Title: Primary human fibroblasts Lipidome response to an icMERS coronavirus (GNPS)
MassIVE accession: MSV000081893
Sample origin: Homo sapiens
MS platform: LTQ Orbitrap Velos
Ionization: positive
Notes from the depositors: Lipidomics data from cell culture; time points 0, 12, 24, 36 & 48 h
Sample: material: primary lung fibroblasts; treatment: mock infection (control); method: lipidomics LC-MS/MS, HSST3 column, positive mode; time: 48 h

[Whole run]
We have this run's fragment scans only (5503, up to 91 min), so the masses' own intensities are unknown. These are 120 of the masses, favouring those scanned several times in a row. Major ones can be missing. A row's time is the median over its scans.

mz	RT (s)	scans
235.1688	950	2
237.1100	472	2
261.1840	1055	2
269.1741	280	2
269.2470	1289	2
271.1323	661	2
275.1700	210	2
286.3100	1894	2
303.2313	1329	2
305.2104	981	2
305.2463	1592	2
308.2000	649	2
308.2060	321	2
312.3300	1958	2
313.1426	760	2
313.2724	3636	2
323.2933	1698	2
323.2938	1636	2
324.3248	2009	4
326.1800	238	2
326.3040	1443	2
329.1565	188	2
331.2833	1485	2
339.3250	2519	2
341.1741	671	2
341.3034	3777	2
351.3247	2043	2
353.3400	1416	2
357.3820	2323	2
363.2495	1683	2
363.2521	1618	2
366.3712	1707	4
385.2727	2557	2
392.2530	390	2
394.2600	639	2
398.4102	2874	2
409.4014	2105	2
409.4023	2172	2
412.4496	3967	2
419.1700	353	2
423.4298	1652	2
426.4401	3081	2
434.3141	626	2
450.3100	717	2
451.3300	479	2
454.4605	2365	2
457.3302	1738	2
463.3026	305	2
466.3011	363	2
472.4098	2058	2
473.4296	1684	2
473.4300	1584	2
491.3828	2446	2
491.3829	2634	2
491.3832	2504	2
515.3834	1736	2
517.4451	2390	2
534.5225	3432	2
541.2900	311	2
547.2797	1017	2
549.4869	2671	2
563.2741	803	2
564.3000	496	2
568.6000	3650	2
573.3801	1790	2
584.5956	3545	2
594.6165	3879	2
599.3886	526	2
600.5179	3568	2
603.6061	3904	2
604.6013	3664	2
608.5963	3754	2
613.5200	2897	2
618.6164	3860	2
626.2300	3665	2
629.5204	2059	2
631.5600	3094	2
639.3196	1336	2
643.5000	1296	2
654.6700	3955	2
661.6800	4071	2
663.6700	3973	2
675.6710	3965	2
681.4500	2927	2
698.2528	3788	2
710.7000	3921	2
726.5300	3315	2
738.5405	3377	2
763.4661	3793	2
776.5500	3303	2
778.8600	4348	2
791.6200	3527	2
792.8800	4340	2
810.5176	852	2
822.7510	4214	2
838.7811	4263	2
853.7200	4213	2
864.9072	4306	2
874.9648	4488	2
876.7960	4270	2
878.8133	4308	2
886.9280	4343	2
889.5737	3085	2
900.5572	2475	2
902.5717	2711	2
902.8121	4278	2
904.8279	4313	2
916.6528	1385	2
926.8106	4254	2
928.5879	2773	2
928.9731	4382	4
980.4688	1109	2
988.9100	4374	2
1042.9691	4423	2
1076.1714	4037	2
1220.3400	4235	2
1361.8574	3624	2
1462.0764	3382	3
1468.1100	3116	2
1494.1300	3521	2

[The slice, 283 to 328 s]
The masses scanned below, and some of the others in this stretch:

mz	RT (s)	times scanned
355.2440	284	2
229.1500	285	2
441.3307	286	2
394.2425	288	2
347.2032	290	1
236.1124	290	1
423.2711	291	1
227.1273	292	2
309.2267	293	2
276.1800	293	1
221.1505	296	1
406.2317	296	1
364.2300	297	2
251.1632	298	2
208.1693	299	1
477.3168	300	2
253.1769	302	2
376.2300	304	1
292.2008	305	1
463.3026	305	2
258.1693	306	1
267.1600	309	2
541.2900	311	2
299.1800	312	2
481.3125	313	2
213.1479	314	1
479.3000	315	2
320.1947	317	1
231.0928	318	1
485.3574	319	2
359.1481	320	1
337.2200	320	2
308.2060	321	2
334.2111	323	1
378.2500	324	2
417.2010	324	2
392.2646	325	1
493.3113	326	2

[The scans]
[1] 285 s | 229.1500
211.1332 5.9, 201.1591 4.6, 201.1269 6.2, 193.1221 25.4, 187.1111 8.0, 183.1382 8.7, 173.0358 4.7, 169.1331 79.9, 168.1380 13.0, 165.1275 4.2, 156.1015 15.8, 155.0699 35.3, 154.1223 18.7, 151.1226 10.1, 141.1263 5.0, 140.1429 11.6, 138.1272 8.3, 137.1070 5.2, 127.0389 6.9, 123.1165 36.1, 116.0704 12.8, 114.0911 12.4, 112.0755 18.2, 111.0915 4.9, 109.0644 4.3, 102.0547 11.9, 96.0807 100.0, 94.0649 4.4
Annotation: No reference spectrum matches. Formula: undetermined. Small ions: 96.0807 C6H10N+.

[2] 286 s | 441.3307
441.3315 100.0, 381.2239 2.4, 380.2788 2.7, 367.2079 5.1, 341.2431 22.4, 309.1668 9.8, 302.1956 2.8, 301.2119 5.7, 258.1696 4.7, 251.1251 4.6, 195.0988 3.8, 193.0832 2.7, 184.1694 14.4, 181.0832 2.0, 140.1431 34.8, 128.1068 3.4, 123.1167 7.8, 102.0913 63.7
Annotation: Likely formula C24H44N2O5 ([M+H]+, ion C24H45N2O5+). Confidence 0.91.
Peak assignments: 102.0913: C5H12NO+; 123.1167: C9H15+; 128.1068: C7H14NO+; 140.1431: C9H18N+; 184.1694: C11H22NO+; 258.1696: C13H24NO4+; 301.2119: C15H29N2O4+; 302.1956: C15H28NO5+; 341.2431: C18H33N2O4+; 380.2788: C22H38NO4+; 441.3315: precursor

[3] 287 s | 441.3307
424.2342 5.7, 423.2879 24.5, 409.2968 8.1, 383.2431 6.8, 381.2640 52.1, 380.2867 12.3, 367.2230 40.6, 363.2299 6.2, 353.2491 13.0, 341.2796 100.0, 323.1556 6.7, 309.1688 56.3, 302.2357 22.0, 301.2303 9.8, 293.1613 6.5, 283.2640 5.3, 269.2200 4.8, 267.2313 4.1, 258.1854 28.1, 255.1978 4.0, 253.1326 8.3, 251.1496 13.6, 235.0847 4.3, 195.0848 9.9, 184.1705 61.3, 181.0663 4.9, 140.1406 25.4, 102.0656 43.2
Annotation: Ion formula probably C24H45N2O5+. This scan alone may not settle the call. Much of the strong signal is not assigned to this ion.

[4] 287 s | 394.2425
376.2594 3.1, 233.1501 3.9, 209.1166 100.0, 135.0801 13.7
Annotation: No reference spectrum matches. Candidate ion formulas, none certain: C18H36NO8+, score 0.66. If right, neutral C18H32O8, [M+NH4]+. If C18H36NO8+: peaks explained: 209.1166 C12H17O3+, 135.0801 C9H11O+.

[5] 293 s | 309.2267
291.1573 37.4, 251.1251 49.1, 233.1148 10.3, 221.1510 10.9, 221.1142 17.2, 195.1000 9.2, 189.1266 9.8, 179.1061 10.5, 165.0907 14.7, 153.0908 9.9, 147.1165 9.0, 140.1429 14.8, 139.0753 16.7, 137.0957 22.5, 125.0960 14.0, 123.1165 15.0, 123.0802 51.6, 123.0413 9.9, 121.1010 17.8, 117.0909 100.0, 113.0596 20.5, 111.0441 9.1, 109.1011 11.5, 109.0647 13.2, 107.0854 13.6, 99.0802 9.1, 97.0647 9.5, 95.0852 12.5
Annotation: Tentatively PPG (5), CC(O)COC(C)COC(C)COC(C)COC(C)CO or a related isomer (C15H32O6, [M+H]+). Confidence 0.51.
Structure candidates for C15H32O6 [M+H]+, most likely first: PPG (5), CC(O)COC(C)COC(C)COC(C)COC(C)CO 0.24; 1,2,3-Tris((1-ethoxy)ethoxy)propane, CCOC(C)OCC(COC(C)OCC)OC(C)OCC 0.08; something else 0.68
Peak assignments: 95.0852: C7H11+; 97.0647: C6H9O+; 99.0802: C6H11O+; 107.0854: C8H11+; 109.0647: C7H9O+; 109.1011: C8H13+; 111.0441: C6H7O2+; 113.0596: C6H9O2+; 117.0909: C6H13O2+; 121.1010: C9H13+; 123.0802: C8H11O+; 123.1165: C9H15+; 125.0960: C8H13O+; 137.0957: C9H13O+; 139.0753: C8H11O2+; 147.1165: C11H15+; 153.0908: C9H13O2+; 165.0907: C10H13O2+

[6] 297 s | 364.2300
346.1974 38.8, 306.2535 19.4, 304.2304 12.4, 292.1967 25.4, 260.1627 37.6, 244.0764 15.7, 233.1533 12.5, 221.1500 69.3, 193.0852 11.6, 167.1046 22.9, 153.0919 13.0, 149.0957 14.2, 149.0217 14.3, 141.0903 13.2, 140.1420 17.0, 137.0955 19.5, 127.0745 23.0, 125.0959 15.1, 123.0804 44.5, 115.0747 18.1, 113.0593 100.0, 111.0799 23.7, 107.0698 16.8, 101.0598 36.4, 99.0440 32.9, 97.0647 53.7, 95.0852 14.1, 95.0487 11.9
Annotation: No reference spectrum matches. Formula: undetermined. Small ions: 125.0959 C8H13O+, 123.0804 C8H11O+, 107.0698 C4H11O3+, 101.0598 C5H9O2+, 99.0440 C5H7O2+, 97.0647 C6H9O+, 95.0852 C7H11+.

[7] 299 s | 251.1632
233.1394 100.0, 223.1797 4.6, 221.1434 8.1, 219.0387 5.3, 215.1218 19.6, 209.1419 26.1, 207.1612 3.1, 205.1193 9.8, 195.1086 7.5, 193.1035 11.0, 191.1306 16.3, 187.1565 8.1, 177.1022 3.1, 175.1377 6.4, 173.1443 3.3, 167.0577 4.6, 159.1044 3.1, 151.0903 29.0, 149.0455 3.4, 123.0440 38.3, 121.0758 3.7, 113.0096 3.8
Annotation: Ion formula probably C15H23O3+. This scan alone may not settle the call. Much of the strong signal is not assigned to this ion.

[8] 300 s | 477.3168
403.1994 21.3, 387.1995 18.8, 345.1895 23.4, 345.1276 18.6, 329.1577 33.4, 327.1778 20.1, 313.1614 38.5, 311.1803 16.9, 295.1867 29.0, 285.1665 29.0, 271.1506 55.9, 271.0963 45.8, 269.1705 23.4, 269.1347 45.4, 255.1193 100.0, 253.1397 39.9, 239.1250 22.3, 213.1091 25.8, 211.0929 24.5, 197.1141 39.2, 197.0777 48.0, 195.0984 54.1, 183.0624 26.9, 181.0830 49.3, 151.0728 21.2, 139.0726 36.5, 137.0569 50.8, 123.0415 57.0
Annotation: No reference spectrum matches. Formula: undetermined.

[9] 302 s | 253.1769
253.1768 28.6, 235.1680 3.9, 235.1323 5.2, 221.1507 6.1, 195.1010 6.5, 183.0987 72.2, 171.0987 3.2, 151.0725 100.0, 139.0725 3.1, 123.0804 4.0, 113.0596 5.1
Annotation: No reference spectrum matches. Candidate ion formulas, none certain: C13H26NaO3+, score 0.13.

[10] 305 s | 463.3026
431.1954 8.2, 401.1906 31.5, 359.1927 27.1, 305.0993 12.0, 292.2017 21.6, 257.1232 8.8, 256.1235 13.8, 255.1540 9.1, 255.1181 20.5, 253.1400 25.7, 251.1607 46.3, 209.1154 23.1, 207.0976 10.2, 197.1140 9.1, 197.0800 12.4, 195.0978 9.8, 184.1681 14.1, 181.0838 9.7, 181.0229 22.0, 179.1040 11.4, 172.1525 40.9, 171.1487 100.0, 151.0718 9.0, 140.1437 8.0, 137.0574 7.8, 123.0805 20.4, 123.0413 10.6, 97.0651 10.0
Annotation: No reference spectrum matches. Formula: undetermined. Small ions: 140.1437 C9H18N+, 123.0805 C8H11O+, 97.0651 C6H9O+.

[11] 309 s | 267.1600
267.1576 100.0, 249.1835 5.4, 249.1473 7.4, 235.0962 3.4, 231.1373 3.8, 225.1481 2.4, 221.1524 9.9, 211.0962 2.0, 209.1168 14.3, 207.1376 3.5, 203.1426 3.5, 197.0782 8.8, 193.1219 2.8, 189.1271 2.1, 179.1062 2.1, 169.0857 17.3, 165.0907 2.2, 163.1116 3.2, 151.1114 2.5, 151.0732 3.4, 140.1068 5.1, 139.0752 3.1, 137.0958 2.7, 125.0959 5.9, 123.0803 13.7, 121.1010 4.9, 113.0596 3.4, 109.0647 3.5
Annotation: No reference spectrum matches. Formula: undetermined. Small ions: 163.1116 C11H15O+, 137.0958 C9H13O+, 125.0959 C8H13O+, 123.0803 C8H11O+, 121.1010 C9H13+, 113.0596 C6H9O2+, 109.0647 C7H9O+.

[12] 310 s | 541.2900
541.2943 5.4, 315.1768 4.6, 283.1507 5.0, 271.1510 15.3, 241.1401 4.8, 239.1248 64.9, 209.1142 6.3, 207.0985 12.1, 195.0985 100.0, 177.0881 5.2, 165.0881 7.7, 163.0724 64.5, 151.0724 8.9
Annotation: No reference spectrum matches. Candidate ion formulas, none certain: C33H42NaO5+, score 0.08.

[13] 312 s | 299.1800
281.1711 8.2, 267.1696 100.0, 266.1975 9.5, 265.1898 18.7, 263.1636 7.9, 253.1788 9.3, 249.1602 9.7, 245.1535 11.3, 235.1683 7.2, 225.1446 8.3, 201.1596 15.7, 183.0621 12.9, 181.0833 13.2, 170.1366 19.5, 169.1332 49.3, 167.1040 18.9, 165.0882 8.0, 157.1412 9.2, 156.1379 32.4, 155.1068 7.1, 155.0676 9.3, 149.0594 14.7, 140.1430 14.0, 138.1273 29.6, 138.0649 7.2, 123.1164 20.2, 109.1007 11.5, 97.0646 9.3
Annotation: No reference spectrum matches. Formula: undetermined. Small ions: 155.1068 C9H15O2+, 140.1430 C9H18N+, 138.1273 C9H16N+, 123.1164 C9H15+, 109.1007 C8H13+, 97.0646 C6H9O+.

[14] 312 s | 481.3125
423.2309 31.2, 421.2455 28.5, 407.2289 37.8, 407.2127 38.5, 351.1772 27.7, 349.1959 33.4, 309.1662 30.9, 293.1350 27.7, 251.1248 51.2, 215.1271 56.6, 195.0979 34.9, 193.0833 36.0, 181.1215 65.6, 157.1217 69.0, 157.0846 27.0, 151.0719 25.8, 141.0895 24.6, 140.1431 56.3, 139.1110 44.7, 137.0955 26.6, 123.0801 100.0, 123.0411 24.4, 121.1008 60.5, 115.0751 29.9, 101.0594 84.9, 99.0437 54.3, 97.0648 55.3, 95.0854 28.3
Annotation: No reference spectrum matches. Formula: undetermined. Small ions: 140.1431 C9H18N+, 121.1008 C9H13+, 97.0648 C6H9O+, 95.0854 C7H11+.

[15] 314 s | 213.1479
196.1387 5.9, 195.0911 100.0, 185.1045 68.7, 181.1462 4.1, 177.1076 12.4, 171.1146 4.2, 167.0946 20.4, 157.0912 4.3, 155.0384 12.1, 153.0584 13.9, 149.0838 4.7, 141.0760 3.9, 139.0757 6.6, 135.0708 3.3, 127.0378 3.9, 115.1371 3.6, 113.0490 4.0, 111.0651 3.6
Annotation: Ion formula probably C12H21O3+. This spectrum alone may not be enough to confirm it. Much of the strong signal is not assigned to this ion.

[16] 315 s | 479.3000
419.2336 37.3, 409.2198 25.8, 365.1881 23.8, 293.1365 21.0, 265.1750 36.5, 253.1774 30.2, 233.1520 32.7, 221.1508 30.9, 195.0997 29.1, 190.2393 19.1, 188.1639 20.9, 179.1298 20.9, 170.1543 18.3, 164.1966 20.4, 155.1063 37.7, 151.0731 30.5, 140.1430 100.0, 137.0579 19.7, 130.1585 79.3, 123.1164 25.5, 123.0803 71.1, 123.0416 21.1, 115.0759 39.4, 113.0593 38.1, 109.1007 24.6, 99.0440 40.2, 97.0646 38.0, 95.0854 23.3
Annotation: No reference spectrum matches. Candidate ion formulas, none certain: C28H39N4O3+, score 0.09. Small ions: 170.1543 C10H20NO+, 140.1430 C9H18N+, 130.1585 C8H20N+, 123.1164 C9H15+, 123.0803 C8H11O+, 115.0759 C6H11O2+, 109.1007 C8H13+, 99.0440 C5H7O2+, 95.0854 C7H11+.

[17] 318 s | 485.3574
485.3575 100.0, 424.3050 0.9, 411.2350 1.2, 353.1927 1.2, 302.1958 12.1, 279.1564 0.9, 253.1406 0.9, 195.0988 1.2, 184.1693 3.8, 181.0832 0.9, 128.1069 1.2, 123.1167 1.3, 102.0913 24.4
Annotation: Likely formula C26H48N2O6 ([M+H]+, ion C26H49N2O6+). Confidence 0.95.
Structure candidates for C26H48N2O6 [M+H]+, most likely first: CC1(C)CC(OC(=O)CCC(=O)OC2CC(C)(C)N(CCO)C(C)(C)C2)CC(C)(C)N1CCO 0.49; CCON1C(C)(C)CC(OC(=O)CCC(=O)OC2CC(C)(C)N(OCC)C(C)(C)C2)CC1(C)C 0.08; something else 0.43
Peak assignments: 102.0913: C5H12NO+; 123.1167: C9H15+; 128.1069: C7H14NO+; 184.1693: C11H22NO+; 302.1958: C15H28NO5+; 485.3575: precursor

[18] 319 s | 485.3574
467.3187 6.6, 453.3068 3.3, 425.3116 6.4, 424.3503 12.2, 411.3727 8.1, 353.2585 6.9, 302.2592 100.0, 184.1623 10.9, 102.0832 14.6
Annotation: Likely formula C26H48N2O6 ([M+H]+, ion C26H49N2O6+). This scan alone may not settle the call. Confidence 0.88.
Structure candidates for C26H48N2O6 [M+H]+, most likely first: CC1(C)CC(OC(=O)CCC(=O)OC2CC(C)(C)N(CCO)C(C)(C)C2)CC(C)(C)N1CCO 0.40; CCON1C(C)(C)CC(OC(=O)CCC(=O)OC2CC(C)(C)N(OCC)C(C)(C)C2)CC1(C)C 0.07; something else 0.53
Peak assignments: 302.2592: C21H34O+•; 353.2585: C23H33N2O+

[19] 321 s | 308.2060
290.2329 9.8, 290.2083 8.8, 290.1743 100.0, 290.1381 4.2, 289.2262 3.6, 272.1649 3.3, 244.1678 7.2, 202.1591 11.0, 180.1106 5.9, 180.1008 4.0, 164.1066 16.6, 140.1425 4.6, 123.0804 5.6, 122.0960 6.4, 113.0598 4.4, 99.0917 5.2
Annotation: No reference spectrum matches. Formula: undetermined. Small ions: 123.0804 C8H11O+, 99.0917 C5H11N2+.

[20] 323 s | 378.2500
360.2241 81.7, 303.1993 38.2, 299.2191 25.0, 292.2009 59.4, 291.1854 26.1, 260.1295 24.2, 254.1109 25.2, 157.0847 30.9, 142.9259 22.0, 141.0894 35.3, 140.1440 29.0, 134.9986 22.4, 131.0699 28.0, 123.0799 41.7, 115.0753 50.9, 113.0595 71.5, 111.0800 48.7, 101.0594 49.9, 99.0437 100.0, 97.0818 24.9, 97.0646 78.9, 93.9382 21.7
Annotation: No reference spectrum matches. Formula: undetermined. Small ions: 115.0753 C6H11O2+, 113.0595 C6H9O2+.

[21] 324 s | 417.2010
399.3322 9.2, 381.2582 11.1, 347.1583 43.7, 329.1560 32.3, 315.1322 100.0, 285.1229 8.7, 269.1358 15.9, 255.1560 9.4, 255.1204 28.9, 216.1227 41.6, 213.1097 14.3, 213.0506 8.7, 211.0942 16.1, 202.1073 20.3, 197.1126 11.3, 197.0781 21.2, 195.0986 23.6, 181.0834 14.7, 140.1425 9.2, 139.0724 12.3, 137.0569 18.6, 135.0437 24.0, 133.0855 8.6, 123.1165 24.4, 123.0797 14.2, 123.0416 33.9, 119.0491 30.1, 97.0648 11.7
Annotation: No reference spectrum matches. Formula: undetermined. Small ions: 140.1425 C9H18N+, 123.1165 C9H15+, 97.0648 C6H9O+.

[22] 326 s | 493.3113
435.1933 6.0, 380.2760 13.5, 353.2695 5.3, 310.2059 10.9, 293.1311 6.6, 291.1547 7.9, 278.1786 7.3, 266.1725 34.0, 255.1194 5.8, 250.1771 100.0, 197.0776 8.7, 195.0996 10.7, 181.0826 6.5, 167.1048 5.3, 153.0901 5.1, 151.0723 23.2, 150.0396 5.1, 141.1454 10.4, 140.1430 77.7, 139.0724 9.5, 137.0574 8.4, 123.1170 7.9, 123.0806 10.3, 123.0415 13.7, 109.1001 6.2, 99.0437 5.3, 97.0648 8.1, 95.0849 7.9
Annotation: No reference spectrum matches. Formula: undetermined. Small ions: 140.1430 C9H18N+, 123.1170 C9H15+, 123.0806 C8H11O+, 109.1001 C8H13+, 97.0648 C6H9O+, 95.0849 C7H11+.

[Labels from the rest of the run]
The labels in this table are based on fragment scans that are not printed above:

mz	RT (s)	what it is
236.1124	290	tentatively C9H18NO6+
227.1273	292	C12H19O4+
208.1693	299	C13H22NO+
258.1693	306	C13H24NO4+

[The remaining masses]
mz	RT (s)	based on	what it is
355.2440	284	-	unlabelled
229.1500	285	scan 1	unlabelled
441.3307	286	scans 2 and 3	probably C24H44N2O5 [M+H]+
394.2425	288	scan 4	unlabelled
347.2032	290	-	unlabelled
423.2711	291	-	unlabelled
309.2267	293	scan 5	tentatively PPG (5) or an isomer, C15H32O6 [M+H]+, usually a lab contaminant
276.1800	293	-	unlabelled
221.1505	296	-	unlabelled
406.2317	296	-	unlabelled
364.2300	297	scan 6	unlabelled
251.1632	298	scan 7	tentatively C15H23O3+ (the spectrum may be mixed)
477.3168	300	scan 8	unlabelled
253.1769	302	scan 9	unlabelled
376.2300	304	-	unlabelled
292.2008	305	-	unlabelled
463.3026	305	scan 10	unlabelled
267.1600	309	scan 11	unlabelled
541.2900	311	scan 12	unlabelled
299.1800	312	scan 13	unlabelled
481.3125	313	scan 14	unlabelled
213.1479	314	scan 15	tentatively C12H21O3+ (the spectrum may be mixed)
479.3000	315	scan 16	unlabelled
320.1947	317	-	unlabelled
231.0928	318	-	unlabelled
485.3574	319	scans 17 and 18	probably C26H48N2O6 [M+H]+
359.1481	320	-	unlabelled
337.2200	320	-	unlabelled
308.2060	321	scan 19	unlabelled
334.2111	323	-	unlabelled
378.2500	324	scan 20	unlabelled
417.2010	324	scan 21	unlabelled
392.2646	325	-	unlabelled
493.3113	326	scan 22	unlabelled